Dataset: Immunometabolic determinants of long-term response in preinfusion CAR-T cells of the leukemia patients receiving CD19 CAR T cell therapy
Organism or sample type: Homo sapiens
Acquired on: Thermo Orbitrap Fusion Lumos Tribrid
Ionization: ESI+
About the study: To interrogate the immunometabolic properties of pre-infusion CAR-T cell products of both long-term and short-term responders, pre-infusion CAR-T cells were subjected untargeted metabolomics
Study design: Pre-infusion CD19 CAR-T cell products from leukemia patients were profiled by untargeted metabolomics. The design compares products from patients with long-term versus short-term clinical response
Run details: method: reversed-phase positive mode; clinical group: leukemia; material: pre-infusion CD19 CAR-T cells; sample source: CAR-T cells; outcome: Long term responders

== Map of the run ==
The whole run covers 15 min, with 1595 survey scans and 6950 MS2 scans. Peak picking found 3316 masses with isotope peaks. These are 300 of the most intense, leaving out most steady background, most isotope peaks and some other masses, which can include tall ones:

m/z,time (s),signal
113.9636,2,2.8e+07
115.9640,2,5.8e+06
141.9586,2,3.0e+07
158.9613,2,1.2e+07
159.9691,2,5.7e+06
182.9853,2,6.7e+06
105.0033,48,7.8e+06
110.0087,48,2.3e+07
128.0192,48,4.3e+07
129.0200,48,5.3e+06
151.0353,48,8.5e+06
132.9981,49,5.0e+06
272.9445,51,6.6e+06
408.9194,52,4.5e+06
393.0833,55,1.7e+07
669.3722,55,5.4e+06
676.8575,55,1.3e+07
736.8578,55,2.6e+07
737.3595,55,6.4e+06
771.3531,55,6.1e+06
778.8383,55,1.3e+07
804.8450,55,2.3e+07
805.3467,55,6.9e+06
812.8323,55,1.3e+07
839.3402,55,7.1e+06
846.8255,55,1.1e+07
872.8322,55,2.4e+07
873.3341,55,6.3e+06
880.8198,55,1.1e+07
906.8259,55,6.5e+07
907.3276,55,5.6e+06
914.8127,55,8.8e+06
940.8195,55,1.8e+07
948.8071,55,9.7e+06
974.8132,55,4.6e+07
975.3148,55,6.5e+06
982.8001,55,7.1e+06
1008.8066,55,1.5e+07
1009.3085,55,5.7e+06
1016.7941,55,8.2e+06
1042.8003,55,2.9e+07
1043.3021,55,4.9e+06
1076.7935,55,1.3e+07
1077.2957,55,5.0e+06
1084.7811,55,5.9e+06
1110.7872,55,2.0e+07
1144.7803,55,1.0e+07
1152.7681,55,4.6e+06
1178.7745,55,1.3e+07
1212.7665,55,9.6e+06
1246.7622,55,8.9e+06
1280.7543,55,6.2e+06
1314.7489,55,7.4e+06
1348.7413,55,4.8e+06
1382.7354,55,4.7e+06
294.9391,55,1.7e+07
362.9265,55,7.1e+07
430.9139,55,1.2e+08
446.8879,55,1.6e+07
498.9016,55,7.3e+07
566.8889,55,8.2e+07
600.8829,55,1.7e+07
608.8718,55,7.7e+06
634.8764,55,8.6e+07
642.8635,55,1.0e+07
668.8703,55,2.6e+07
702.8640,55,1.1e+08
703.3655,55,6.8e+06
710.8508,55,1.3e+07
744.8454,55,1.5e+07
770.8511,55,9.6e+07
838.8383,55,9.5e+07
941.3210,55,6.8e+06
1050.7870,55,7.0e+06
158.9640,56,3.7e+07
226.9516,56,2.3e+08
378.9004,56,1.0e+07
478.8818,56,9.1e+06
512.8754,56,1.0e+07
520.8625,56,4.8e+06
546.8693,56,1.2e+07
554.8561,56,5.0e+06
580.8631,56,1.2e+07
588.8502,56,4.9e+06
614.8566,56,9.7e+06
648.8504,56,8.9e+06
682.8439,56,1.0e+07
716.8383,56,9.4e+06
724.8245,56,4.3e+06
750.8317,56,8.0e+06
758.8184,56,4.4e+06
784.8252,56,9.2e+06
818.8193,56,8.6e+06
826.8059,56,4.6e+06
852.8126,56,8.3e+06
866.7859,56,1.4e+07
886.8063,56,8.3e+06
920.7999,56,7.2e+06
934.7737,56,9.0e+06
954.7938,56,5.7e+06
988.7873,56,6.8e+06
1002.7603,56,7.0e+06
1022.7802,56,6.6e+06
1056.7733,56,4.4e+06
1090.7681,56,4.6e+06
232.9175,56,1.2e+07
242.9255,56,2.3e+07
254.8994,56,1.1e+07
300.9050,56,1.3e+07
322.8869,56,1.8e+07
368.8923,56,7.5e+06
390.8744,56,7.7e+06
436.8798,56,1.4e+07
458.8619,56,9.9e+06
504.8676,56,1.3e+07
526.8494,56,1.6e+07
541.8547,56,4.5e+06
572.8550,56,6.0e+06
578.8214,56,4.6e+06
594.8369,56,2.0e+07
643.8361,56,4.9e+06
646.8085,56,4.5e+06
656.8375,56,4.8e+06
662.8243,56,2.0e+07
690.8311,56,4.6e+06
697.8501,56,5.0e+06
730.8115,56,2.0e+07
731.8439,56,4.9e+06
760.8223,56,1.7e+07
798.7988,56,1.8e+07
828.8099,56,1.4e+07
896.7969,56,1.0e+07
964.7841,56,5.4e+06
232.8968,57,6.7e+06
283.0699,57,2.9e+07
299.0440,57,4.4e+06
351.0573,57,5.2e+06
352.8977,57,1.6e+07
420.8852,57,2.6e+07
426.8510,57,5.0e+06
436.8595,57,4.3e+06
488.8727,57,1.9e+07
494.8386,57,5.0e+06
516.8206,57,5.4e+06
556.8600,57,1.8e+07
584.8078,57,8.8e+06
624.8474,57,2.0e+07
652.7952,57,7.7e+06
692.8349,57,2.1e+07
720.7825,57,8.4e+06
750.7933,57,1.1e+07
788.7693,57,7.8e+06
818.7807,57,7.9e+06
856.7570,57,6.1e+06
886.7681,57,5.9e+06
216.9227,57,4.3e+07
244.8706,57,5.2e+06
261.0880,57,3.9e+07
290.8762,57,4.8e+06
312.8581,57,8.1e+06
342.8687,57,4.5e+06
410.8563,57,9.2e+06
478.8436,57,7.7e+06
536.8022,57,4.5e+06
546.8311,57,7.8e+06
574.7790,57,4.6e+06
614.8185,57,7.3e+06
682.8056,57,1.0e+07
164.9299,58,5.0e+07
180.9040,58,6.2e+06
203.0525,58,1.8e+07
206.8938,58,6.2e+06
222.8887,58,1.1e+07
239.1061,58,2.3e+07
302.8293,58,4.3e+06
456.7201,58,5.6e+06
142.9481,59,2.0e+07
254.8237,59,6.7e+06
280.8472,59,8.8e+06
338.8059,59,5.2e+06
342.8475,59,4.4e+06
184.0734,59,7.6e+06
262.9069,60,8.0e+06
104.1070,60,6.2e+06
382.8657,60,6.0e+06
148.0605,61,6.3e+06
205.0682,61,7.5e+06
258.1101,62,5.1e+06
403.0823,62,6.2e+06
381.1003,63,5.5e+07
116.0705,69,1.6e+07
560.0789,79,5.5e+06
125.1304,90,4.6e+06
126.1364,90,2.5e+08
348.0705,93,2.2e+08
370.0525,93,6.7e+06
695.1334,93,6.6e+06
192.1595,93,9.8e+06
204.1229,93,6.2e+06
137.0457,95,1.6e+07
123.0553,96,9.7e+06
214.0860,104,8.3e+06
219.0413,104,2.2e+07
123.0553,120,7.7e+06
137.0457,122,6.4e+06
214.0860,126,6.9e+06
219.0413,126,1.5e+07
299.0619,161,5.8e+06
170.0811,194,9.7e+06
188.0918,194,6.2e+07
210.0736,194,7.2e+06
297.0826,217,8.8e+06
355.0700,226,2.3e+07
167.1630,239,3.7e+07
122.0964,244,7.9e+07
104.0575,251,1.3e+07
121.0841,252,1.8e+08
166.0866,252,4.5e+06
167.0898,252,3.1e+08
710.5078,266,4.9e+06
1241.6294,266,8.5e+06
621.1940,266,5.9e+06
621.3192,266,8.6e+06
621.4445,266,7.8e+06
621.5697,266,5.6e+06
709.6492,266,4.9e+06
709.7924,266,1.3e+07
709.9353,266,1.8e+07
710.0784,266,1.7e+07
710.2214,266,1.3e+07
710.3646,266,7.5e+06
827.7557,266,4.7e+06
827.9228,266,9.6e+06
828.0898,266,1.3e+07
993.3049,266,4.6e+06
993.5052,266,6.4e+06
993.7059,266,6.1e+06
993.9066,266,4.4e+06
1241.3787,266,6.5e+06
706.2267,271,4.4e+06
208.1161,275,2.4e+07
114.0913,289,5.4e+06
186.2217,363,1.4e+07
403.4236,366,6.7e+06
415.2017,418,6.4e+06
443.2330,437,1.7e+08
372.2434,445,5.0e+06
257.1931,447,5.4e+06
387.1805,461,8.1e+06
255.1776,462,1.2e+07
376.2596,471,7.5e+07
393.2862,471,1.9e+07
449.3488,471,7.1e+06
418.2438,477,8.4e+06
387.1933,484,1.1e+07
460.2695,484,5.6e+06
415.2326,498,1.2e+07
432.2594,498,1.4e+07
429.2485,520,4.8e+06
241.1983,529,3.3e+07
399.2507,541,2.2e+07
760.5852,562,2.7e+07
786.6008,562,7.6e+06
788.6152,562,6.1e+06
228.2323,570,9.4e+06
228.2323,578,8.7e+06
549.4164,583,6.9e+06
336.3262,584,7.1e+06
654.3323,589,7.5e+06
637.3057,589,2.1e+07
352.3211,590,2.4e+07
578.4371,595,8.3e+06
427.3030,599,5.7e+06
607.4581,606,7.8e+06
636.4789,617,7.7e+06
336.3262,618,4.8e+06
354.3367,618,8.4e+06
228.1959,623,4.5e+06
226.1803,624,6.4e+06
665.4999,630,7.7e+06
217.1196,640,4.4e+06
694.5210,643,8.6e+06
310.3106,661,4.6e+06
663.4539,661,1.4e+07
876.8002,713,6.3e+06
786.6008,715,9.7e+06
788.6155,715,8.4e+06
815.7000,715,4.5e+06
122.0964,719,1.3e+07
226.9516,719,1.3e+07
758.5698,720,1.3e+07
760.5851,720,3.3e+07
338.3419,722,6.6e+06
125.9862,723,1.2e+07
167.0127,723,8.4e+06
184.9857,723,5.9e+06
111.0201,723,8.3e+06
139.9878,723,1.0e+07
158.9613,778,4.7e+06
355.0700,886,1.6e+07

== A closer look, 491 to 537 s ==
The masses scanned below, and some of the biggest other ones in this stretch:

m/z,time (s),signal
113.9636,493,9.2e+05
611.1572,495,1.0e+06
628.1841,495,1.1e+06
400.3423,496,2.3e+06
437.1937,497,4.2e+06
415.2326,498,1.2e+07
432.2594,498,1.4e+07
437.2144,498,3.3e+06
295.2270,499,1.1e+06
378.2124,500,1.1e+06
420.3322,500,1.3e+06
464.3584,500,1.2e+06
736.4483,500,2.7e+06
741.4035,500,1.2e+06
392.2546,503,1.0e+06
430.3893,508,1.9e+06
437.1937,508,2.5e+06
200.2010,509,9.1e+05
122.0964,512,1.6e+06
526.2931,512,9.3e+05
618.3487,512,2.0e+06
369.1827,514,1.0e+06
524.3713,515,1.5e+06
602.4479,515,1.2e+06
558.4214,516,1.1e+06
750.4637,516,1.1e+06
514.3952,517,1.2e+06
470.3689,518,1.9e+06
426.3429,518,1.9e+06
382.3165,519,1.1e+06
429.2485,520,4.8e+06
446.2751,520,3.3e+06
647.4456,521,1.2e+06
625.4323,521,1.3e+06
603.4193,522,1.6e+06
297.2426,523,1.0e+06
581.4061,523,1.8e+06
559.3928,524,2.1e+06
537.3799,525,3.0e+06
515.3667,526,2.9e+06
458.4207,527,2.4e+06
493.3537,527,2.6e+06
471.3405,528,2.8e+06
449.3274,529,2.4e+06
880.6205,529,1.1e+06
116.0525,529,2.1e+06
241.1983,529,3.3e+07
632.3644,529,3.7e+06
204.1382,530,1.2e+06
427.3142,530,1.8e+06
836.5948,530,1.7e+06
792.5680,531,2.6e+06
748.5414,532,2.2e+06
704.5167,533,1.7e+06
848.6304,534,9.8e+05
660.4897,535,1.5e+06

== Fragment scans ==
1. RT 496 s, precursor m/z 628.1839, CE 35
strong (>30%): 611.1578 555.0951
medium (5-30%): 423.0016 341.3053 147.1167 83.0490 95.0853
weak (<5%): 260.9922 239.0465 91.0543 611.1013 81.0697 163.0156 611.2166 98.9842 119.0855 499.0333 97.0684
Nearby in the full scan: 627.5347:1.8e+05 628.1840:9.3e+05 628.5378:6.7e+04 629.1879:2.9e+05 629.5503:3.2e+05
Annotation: Precursor loses NH3 to 611.1578. Low-mass fragments fit 147.1167 C11H15+, 95.0853 C7H11+, 83.0490 C5H7O+. Formula: undetermined. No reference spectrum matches.

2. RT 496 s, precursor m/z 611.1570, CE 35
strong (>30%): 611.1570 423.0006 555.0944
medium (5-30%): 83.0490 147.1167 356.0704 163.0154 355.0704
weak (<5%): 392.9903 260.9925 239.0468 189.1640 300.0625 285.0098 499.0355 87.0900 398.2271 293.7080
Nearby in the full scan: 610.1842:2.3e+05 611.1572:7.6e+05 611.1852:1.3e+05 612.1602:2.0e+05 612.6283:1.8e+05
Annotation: Precursor loses C4H8 to 555.0944. Low-mass fragments fit 147.1167 C11H15+, 83.0490 C5H7O+. Formula: undetermined. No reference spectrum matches.

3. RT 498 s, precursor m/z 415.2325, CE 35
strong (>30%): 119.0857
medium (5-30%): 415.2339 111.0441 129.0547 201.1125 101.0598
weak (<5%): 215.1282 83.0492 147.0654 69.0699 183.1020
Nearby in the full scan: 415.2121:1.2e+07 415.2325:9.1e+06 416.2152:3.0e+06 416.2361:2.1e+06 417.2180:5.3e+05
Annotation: Likely formula C21H34O8 ([M+H]+, ion C21H35O8+). This ion alone may not settle the call. The spectrum may be mixed.
Peak assignments:
  m/z 415.2339 precursor
  m/z 215.1282 C11H19O4+
  m/z 201.1125 C10H17O4+
  m/z 129.0547 C6H9O3+
  m/z 119.0857 C9H11+
  m/z 111.0441 C6H7O2+
  m/z 101.0598 C5H9O2+

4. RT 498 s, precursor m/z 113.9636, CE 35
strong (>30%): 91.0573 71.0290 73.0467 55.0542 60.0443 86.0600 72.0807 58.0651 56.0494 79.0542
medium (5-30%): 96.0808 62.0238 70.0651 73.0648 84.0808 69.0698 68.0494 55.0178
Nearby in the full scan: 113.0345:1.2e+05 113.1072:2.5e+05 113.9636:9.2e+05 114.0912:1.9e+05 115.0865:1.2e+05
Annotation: Formula: undetermined. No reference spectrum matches.

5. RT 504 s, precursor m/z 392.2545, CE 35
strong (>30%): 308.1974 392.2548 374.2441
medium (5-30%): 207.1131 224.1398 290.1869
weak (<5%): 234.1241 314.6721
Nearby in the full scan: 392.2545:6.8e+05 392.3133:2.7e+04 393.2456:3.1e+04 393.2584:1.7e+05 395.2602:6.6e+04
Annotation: Likely formula C21H33N3O4 ([M+H]+, ion C21H34N3O4+). Likely class: Benzene and substituted derivatives.
Candidates for C21H33N3O4 [M+H]+, with the chance of each:
  CC(C)(C)C(=O)Nc1cc(NC(=O)C(C)(C)C)c(O)c(NC(=O)C(C)(C)C)c1 (in silico): 4%
  CC(C)CC(=O)Nc1cc(NC(=O)CC(C)C)c(O)c(NC(=O)CC(C)C)c1 (in silico): 4%
  CCCCC(=O)Nc1cc(NC(=O)CCCC)c(O)c(NC(=O)CCCC)c1 (in silico): 3%
  something else: 89%
Peak assignments:
  m/z 392.2548 precursor
  m/z 374.2441 C21H32N3O3+
  m/z 308.1974 C16H26N3O3+
  m/z 290.1869 C16H24N3O2+
  m/z 224.1398 C11H18N3O2+
  m/z 207.1131 C11H15N2O2+

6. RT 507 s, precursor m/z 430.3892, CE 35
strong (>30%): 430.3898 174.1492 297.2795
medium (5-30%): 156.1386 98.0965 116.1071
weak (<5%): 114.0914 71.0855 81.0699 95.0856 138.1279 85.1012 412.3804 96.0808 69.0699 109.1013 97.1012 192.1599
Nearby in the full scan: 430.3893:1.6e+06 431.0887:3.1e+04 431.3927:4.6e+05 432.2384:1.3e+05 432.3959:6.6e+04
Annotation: Likely formula C25H51NO4 ([M+H]+, ion C25H52NO4+). Likely class: Fatty Acyls.
Candidates for C25H51NO4 [M+H]+, with the chance of each:
  CCCCCCCCCCCCCCCC(=O)OC(C)CN(CC(C)O)CC(C)O (in silico): 19%
  something else: 81%
Peak assignments:
  m/z 430.3898 precursor
  m/z 297.2795 C19H37O2+
  m/z 174.1492 C9H20NO2+
  m/z 156.1386 C9H18NO+
  m/z 116.1071 C6H14NO+
  m/z 114.0914 C6H12NO+
  m/z 98.0965 C6H12N+
  m/z 95.0856 C7H11+
  m/z 81.0699 C6H9+
  m/z 71.0855 C5H11+

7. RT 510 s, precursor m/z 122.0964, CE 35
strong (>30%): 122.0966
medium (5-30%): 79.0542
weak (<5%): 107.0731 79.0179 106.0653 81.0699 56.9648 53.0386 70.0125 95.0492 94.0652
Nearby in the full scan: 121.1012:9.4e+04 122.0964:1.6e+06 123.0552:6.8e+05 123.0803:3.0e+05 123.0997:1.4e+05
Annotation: Likely formula C8H11N ([M+H]+, ion C8H12N+). Likely class: Pyridines and derivatives.
Candidates for C8H11N [M+H]+, with the chance of each:
  2,4,6-Trimethylpyridine, Cc1cc(C)nc(C)c1: 40%
  2,3,6-trimethylpyridine, Cc1ccc(C)c(C)n1: 6%
  something else: 54%
Peak assignments:
  m/z 122.0966 precursor
  m/z 107.0731 C7H9N+•
  m/z 106.0653 C7H8N+
  m/z 94.0652 C6H8N+
  m/z 81.0699 C6H9+
  m/z 79.0542 C6H7+
  m/z 53.0386 C4H5+

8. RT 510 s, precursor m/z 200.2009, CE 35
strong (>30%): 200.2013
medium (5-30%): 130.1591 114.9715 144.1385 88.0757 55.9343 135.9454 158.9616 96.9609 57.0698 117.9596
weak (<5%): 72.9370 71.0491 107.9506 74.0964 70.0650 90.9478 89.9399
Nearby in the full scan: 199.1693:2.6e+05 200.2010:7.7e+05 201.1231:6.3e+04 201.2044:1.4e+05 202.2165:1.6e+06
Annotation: Likely formula C12H25NO ([M+H]+, ion C12H26NO+).
Candidates for C12H25NO [M+H]+, with the chance of each:
  N,N-dibutylbutanamide, CCCCN(CCCC)C(=O)CCC: 48%
  something else: 52%
Peak assignments:
  m/z 200.2013 precursor
  m/z 144.1385 C8H18NO+
  m/z 130.1591 C8H20N+
  m/z 88.0757 C4H10NO+
  m/z 74.0964 C4H12N+
  m/z 71.0491 C4H7O+
  m/z 70.0650 C4H8N+
  m/z 57.0698 C4H9+

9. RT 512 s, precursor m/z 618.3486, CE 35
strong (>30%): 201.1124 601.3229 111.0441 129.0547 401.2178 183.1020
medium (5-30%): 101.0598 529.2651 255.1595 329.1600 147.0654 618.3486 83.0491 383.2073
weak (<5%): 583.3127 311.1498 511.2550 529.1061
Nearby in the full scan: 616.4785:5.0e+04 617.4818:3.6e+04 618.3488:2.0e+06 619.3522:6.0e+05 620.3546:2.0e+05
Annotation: Likely (AA-BD)3 cyclic, O=C1CCCCC(=O)OCCCCOC(=O)CCCCC(=O)OCCCCOC(=O)CCCCC(=O)OCCCCO1 (C30H48O12, [M+NH4]+). Likely class: Carboxylic acids and derivatives.
Candidates for C30H48O12 [M+NH4]+, with the chance of each:
  (AA-BD)3 cyclic, O=C1CCCCC(=O)OCCCCOC(=O)CCCCC(=O)OCCCCOC(=O)CCCCC(=O)OCCCCO1: 81%
  something else: 19%
Peak assignments:
  m/z 618.3486 precursor
  m/z 601.3229 C30H49O12+
  m/z 583.3127 C30H47O11+
  m/z 529.2651 C26H41O11+
  m/z 401.2178 C20H33O8+
  m/z 383.2073 C20H31O7+
  m/z 329.1600 C16H25O7+
  m/z 255.1595 C14H23O4+
  m/z 201.1124 C10H17O4+
  m/z 183.1020 C10H15O3+
  m/z 147.0654 C6H11O4+
  m/z 129.0547 C6H9O3+
  m/z 111.0441 C6H7O2+
  m/z 101.0598 C5H9O2+
  m/z 83.0491 C5H7O+

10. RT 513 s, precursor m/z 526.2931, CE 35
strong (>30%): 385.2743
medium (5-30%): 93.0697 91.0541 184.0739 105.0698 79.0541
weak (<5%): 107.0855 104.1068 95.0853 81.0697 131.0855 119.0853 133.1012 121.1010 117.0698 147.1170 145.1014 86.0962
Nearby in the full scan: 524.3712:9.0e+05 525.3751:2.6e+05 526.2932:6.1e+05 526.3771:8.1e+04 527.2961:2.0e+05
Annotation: The ion is C27H45NO7P+. Likely class: Glycerophospholipids.
Peak assignments:
  m/z 385.2743 C25H37O3+
  m/z 184.0739 C5H15NO4P+
  m/z 107.0855 C8H11+
  m/z 105.0698 C8H9+
  m/z 104.1068 C5H14NO+
  m/z 95.0853 C7H11+
  m/z 93.0697 C7H9+
  m/z 91.0541 C7H7+
  m/z 81.0697 C6H9+
  m/z 79.0541 C6H7+

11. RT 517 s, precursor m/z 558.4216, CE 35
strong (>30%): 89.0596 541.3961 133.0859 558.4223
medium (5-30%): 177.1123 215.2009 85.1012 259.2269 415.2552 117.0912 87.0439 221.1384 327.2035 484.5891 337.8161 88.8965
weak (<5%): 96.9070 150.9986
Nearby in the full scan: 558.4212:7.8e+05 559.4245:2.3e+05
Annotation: [M+NH4]+ of C27H56O10; best candidate, uncertain: CCCCCCCCCOCCOCCOCCOCCOCCOCCOCCOCCOCCO. Likely class: Organooxygen compounds.
Candidates for C27H56O10 [M+NH4]+, with the chance of each:
  CCCCCCCCCOCCOCCOCCOCCOCCOCCOCCOCCOCCO: 52%
  something else: 48%
Peak assignments:
  m/z 558.4223 precursor
  m/z 541.3961 C27H57O10+
  m/z 259.2269 C15H31O3+
  m/z 221.1384 C10H21O5+
  m/z 215.2009 C13H27O2+
  m/z 177.1123 C8H17O4+
  m/z 133.0859 C6H13O3+
  m/z 117.0912 C6H13O2+
  m/z 89.0596 C4H9O2+
  m/z 87.0439 C4H7O2+
  m/z 85.1012 C6H13+

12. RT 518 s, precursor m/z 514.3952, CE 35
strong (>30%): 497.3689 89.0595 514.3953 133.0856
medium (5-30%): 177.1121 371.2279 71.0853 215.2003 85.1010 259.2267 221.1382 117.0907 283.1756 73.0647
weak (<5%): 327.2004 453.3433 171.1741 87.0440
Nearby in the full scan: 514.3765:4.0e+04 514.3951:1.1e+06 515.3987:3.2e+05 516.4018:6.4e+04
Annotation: [M+NH4]+ of C25H52O9; best candidate, uncertain: CCCCCCCCCOCCOCCOCCOCCOCCOCCOCCOCCO.
Candidates for C25H52O9 [M+NH4]+, with the chance of each:
  CCCCCCCCCOCCOCCOCCOCCOCCOCCOCCOCCO: 52%
  something else: 48%
Peak assignments:
  m/z 514.3953 precursor
  m/z 497.3689 C25H53O9+
  m/z 371.2279 C16H35O9+
  m/z 283.1756 C12H27O7+
  m/z 259.2267 C15H31O3+
  m/z 221.1382 C10H21O5+
  m/z 215.2003 C13H27O2+
  m/z 177.1121 C8H17O4+
  m/z 133.0856 C6H13O3+
  m/z 117.0907 C6H13O2+
  m/z 89.0595 C4H9O2+
  m/z 85.1010 C6H13+
  m/z 73.0647 C4H9O+
  m/z 71.0853 C5H11+

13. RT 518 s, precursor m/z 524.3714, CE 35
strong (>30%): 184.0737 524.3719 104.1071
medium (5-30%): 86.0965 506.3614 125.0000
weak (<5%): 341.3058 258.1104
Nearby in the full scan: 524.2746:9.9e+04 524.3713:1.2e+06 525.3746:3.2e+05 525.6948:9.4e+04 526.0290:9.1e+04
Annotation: Fragments are those of a lysophosphatidylcholine. Mass fits LPC 18:0, C26H54NO7P, as [M+H]+.
Peak assignments:
  m/z 524.3719 precursor
  m/z 506.3614 C26H53NO6P+
  m/z 184.0737 C5H15NO4P+
  m/z 125.0000 C2H6O4P+
  m/z 104.1071 C5H14NO+
  m/z 86.0965 C5H12N+

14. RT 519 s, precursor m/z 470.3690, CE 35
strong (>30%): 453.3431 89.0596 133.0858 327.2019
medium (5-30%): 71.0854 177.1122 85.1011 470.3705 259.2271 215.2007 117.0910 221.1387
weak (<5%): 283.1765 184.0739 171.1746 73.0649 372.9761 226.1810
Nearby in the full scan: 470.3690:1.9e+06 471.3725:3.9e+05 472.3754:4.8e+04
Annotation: [M+NH4]+ of C23H48O8; best candidate, uncertain: CCCCCCCCCOCCOCCOCCOCCOCCOCCOCCO. Likely class: Organooxygen compounds.
Candidates for C23H48O8 [M+NH4]+, with the chance of each:
  CCCCCCCCCOCCOCCOCCOCCOCCOCCOCCO: 51%
  something else: 49%
Peak assignments:
  m/z 470.3705 precursor
  m/z 453.3431 C23H49O8+
  m/z 327.2019 C14H31O8+
  m/z 221.1387 C10H21O5+
  m/z 215.2007 C13H27O2+
  m/z 177.1122 C8H17O4+
  m/z 133.0858 C6H13O3+
  m/z 117.0910 C6H13O2+
  m/z 89.0596 C4H9O2+
  m/z 85.1011 C6H13+
  m/z 71.0854 C5H11+

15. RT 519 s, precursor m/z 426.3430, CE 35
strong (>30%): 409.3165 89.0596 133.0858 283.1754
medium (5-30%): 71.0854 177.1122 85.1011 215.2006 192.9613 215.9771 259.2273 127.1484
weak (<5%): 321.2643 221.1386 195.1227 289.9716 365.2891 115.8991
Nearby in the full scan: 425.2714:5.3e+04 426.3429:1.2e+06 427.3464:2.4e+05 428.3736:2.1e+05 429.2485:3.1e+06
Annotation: [M+NH4]+ of C21H44O7; best candidate, uncertain: CCCCCCCCCOCCOCCOCCOCCOCCOCCO. Likely class: Organooxygen compounds.
Candidates for C21H44O7 [M+NH4]+, with the chance of each:
  CCCCCCCCCOCCOCCOCCOCCOCCOCCO: 63%
  something else: 37%
Peak assignments:
  m/z 409.3165 C21H45O7+
  m/z 321.2643 C17H37O5+
  m/z 283.1754 C12H27O7+
  m/z 215.2006 C13H27O2+
  m/z 177.1122 C8H17O4+
  m/z 133.0858 C6H13O3+
  m/z 127.1484 C9H19+
  m/z 89.0596 C4H9O2+
  m/z 85.1011 C6H13+
  m/z 71.0854 C5H11+

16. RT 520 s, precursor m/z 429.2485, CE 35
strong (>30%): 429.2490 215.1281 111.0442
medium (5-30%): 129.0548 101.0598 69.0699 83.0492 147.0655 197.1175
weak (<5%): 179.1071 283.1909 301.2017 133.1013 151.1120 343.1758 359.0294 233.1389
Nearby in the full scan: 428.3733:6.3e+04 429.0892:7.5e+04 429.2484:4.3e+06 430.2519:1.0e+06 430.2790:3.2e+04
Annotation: The ion is C22H37O8+.
Peak assignments:
  m/z 429.2490 precursor
  m/z 301.2017 C16H29O5+
  m/z 283.1909 C16H27O4+
  m/z 215.1281 C11H19O4+
  m/z 197.1175 C11H17O3+
  m/z 179.1071 C11H15O2+
  m/z 147.0655 C6H11O4+
  m/z 129.0548 C6H9O3+
  m/z 111.0442 C6H7O2+
  m/z 101.0598 C5H9O2+
  m/z 83.0492 C5H7O+
  m/z 69.0699 C5H9+

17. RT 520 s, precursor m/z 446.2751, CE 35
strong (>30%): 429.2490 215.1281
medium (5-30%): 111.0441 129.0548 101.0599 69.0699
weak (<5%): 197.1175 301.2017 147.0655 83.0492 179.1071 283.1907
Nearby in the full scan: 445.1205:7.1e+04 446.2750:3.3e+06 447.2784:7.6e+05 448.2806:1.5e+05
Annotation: Tentatively CC1(C)COC(=O)CCCCC(=O)OCC(C)(C)COC(=O)CCCCC(=O)OC1 or a related isomer (C22H36O8, [M+NH4]+).
Candidates for C22H36O8 [M+NH4]+, with the chance of each:
  CC1(C)COC(=O)CCCCC(=O)OCC(C)(C)COC(=O)CCCCC(=O)OC1: 39%
  something else: 61%
Peak assignments:
  m/z 429.2490 C22H37O8+
  m/z 301.2017 C16H29O5+
  m/z 215.1281 C11H19O4+
  m/z 197.1175 C11H17O3+
  m/z 147.0655 C6H11O4+
  m/z 129.0548 C6H9O3+
  m/z 111.0441 C6H7O2+
  m/z 101.0599 C5H9O2+
  m/z 69.0699 C5H9+

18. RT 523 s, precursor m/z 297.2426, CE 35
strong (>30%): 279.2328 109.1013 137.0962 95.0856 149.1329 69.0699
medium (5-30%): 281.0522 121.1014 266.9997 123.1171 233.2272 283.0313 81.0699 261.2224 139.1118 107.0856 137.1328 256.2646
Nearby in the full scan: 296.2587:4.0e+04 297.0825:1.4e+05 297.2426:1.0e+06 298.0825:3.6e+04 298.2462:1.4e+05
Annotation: The ion is C18H33O3+.
Peak assignments:
  m/z 279.2328 C18H31O2+
  m/z 233.2272 C17H29+
  m/z 149.1329 C11H17+
  m/z 139.1118 C9H15O+
  m/z 137.1328 C10H17+
  m/z 137.0962 C9H13O+
  m/z 123.1171 C9H15+
  m/z 121.1014 C9H13+
  m/z 109.1013 C8H13+
  m/z 107.0856 C8H11+
  m/z 95.0856 C7H11+
  m/z 81.0699 C6H9+
  m/z 69.0699 C5H9+

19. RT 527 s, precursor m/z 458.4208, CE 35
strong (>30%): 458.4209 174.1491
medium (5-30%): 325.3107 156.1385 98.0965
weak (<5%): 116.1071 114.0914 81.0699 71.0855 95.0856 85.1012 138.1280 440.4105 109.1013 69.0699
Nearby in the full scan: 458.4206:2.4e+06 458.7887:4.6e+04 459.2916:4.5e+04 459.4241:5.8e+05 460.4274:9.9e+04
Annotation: The ion is C27H56NO4+. Likely class: Fatty Acyls.
Peak assignments:
  m/z 458.4209 precursor
  m/z 325.3107 C21H41O2+
  m/z 174.1491 C9H20NO2+
  m/z 156.1385 C9H18NO+
  m/z 116.1071 C6H14NO+
  m/z 114.0914 C6H12NO+
  m/z 98.0965 C6H12N+
  m/z 95.0856 C7H11+
  m/z 81.0699 C6H9+
  m/z 71.0855 C5H11+

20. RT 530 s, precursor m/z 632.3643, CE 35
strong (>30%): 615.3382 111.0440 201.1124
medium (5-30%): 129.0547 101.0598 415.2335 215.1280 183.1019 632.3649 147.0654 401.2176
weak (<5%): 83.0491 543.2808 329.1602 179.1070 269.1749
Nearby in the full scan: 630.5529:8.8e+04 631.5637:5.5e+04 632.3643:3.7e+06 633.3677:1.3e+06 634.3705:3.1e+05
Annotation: Precursor loses NH3 to 615.3382. Tentative formulas, best first: C31H54NO12+, score 0.89. The first would be C31H50O12 as [M+NH4]+. Assuming C31H54NO12+: fragment formulas: 615.3382 C31H51O12+, 543.2808 C27H43O11+, 415.2335 C21H35O8+, 401.2176 C20H33O8+, 215.1280 C11H19O4+, 201.1124 C10H17O4+, 183.1019 C10H15O3+, 147.0654 C6H11O4+, 129.0547 C6H9O3+, 111.0440 C6H7O2+, 101.0598 C5H9O2+, 83.0491 C5H7O+. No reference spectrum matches.

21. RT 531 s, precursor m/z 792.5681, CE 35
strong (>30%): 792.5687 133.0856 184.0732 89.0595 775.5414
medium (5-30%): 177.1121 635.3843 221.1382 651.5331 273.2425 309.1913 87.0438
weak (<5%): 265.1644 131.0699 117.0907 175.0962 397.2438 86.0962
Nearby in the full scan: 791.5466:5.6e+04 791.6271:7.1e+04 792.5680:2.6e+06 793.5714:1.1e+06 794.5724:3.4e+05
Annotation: Precursor loses NH3 to 775.5414. Low-mass fragments fit 133.0856 C6H13O3+, 131.0699 C6H11O3+, 117.0907 C6H13O2+, 89.0595 C4H9O2+, 87.0438 C4H7O2+, 86.0962 C5H12N+. Commonly read as 133.0856 (polyethylene glycol unit), 89.0595 (polyethylene glycol unit), though other structures fit. Formula: undetermined. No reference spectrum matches.

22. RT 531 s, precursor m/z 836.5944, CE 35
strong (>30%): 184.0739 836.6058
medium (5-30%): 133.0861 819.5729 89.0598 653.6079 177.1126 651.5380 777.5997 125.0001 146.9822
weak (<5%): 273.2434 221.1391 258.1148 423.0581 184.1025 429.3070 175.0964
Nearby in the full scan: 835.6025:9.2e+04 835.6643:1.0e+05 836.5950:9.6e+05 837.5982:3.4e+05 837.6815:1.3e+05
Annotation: Low-mass fragments fit 133.0861 C6H13O3+, 89.0598 C4H9O2+. Commonly read as 133.0861 (polyethylene glycol unit), 89.0598 (polyethylene glycol unit), though other structures fit. Formula: undetermined. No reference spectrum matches.

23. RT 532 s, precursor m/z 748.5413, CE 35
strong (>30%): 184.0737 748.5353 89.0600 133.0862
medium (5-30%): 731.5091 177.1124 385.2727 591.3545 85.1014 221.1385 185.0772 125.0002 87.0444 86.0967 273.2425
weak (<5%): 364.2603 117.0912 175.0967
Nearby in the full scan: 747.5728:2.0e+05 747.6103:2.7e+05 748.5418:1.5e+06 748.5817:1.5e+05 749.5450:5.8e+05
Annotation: Low-mass fragments fit 133.0862 C6H13O3+, 89.0600 C4H9O2+, 87.0444 C4H7O2+, 86.0967 C5H12N+, 85.1014 C6H13+. Commonly read as 133.0862 (polyethylene glycol unit), 89.0600 (polyethylene glycol unit), though other structures fit. Formula: undetermined. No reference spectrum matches.

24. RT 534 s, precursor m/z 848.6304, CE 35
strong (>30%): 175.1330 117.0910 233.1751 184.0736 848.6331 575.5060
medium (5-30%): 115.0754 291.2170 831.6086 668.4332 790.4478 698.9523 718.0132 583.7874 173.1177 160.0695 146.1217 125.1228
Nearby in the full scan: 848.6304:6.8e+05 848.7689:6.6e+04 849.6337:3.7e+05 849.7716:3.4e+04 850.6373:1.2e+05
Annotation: Low-mass fragments fit 173.1177 C9H17O3+, 117.0910 C6H13O2+, 115.0754 C6H11O2+. Formula: undetermined. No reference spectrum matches.

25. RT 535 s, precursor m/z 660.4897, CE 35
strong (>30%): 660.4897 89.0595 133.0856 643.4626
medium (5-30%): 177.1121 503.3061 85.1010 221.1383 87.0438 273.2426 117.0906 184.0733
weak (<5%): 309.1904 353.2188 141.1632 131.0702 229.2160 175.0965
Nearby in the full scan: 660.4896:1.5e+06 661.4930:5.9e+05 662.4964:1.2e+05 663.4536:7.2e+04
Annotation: Likely formula C32H66O12 ([M+NH4]+, ion C32H70NO12+). Likely class: Organooxygen compounds.
Candidates for C32H66O12 [M+NH4]+, with the chance of each:
  CCCCCCCCCCOCCOCCOCCOCCOCCOCCOCCOCCOCCOCCOCCO: 44%
  something else: 56%
Peak assignments:
  m/z 660.4897 precursor
  m/z 643.4626 C32H67O12+
  m/z 503.3061 C22H47O12+
  m/z 309.1904 C14H29O7+
  m/z 273.2426 C16H33O3+
  m/z 221.1383 C10H21O5+
  m/z 177.1121 C8H17O4+
  m/z 141.1632 C10H21+
  m/z 133.0856 C6H13O3+
  m/z 131.0702 C6H11O3+
  m/z 117.0906 C6H13O2+
  m/z 89.0595 C4H9O2+
  m/z 87.0438 C4H7O2+
  m/z 85.1010 C6H13+

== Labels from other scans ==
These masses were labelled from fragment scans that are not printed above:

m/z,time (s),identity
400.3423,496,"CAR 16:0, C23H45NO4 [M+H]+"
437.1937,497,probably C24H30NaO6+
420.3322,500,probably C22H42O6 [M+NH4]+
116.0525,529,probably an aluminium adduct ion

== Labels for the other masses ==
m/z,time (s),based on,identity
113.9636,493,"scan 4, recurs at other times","unknown (perhaps background, or a peak's tail)"
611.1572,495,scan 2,unknown
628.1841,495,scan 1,unknown
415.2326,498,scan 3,probably C21H34O8 [M+H]+ (the spectrum may be mixed)
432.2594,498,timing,probably [M+NH4]+ of the molecule that gives 415.2326 (C21H34O8)
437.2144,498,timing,probably [M+Na]+ of the molecule that gives 415.2326 (C21H34O8)
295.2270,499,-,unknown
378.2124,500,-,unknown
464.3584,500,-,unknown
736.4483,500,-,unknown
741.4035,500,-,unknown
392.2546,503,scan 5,probably C21H33N3O4 [M+H]+
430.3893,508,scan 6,probably C25H51NO4 [M+H]+
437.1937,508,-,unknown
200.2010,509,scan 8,probably C12H25NO [M+H]+
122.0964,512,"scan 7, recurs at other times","probably C8H11N [M+H]+ (perhaps background, or a peak's tail)"
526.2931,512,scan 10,C27H45NO7P+
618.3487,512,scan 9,"likely (AA-BD)3 cyclic, C30H48O12 [M+NH4]+, usually a lab contaminant"
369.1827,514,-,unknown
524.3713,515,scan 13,"LPC 18:0, C26H54NO7P [M+H]+"
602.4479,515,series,"probably an ethoxylated polymer, one of a series with steps of C2H4O"
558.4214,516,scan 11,"tentatively CCCCCCCCCOCCOCCOCCOCCOCCOCCOCCOCCOCCO, C27H56O10 [M+NH4]+, usually a lab contaminant"
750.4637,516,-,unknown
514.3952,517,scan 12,"tentatively CCCCCCCCCOCCOCCOCCOCCOCCOCCOCCOCCO, C25H52O9 [M+NH4]+, usually a lab contaminant"
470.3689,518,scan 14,"tentatively CCCCCCCCCOCCOCCOCCOCCOCCOCCOCCO, C23H48O8 [M+NH4]+, usually a lab contaminant"
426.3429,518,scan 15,"tentatively CCCCCCCCCOCCOCCOCCOCCOCCOCCO, C21H44O7 [M+NH4]+, usually a lab contaminant"
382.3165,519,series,"probably an ethoxylated polymer, one of a series with steps of C2H4O"
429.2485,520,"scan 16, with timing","probably [M+H]+ of the molecule that gives 446.2751 (C22H36O8), usually a lab contaminant"
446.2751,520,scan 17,"tentatively CC1(C)COC(=O)CCCCC(=O)OCC(C)(C)COC(=O)CCCCC(=O)OC1 or an isomer, C22H36O8 [M+NH4]+, usually a lab contaminant"
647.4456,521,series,"probably an ethoxylated polymer, one of a series with steps of C2H4O"
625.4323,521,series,"probably an ethoxylated polymer, one of a series with steps of C2H4O"
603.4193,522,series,"probably an ethoxylated polymer, one of a series with steps of C2H4O"
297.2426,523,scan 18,C18H33O3+
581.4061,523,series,"probably an ethoxylated polymer, one of a series with steps of C2H4O"
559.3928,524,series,"probably an ethoxylated polymer, one of a series with steps of C2H4O"
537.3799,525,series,"probably an ethoxylated polymer, one of a series with steps of C2H4O"
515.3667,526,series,"probably an ethoxylated polymer, one of a series with steps of C2H4O"
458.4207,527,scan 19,C27H56NO4+
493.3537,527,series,"probably an ethoxylated polymer, one of a series with steps of C2H4O"
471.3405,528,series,"probably an ethoxylated polymer, one of a series with steps of C2H4O"
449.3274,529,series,"probably an ethoxylated polymer, one of a series with steps of C2H4O"
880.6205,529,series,"probably an ethoxylated polymer, one of a series with steps of C2H4O"
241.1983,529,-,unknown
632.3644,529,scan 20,unknown
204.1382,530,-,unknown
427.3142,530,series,"probably an ethoxylated polymer, one of a series with steps of C2H4O"
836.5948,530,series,"probably an ethoxylated polymer, one of a series with steps of C2H4O"
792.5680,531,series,"probably an ethoxylated polymer, one of a series with steps of C2H4O"
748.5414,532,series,"probably an ethoxylated polymer, one of a series with steps of C2H4O"
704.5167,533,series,"probably an ethoxylated polymer, one of a series with steps of C2H4O"
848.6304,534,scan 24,unknown
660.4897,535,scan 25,"probably C32H66O12 [M+NH4]+, in a PEG-type series, so probably a contaminant"

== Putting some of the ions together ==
- At 498 s, 3 masses probably come from one molecule, C21H34O8: 415.2326 [M+H]+, 437.2144 [M+Na]+ and 432.2594 [M+NH4]+.
- At 520 s, 2 masses probably come from one molecule, tentatively CC1(C)COC(=O)CCCCC(=O)OCC(C)(C)COC(=O)CCCCC(=O)OC1 or an isomer (C22H36O8), usually a lab contaminant: 446.2751 [M+NH4]+ and 429.2485 [M+H]+.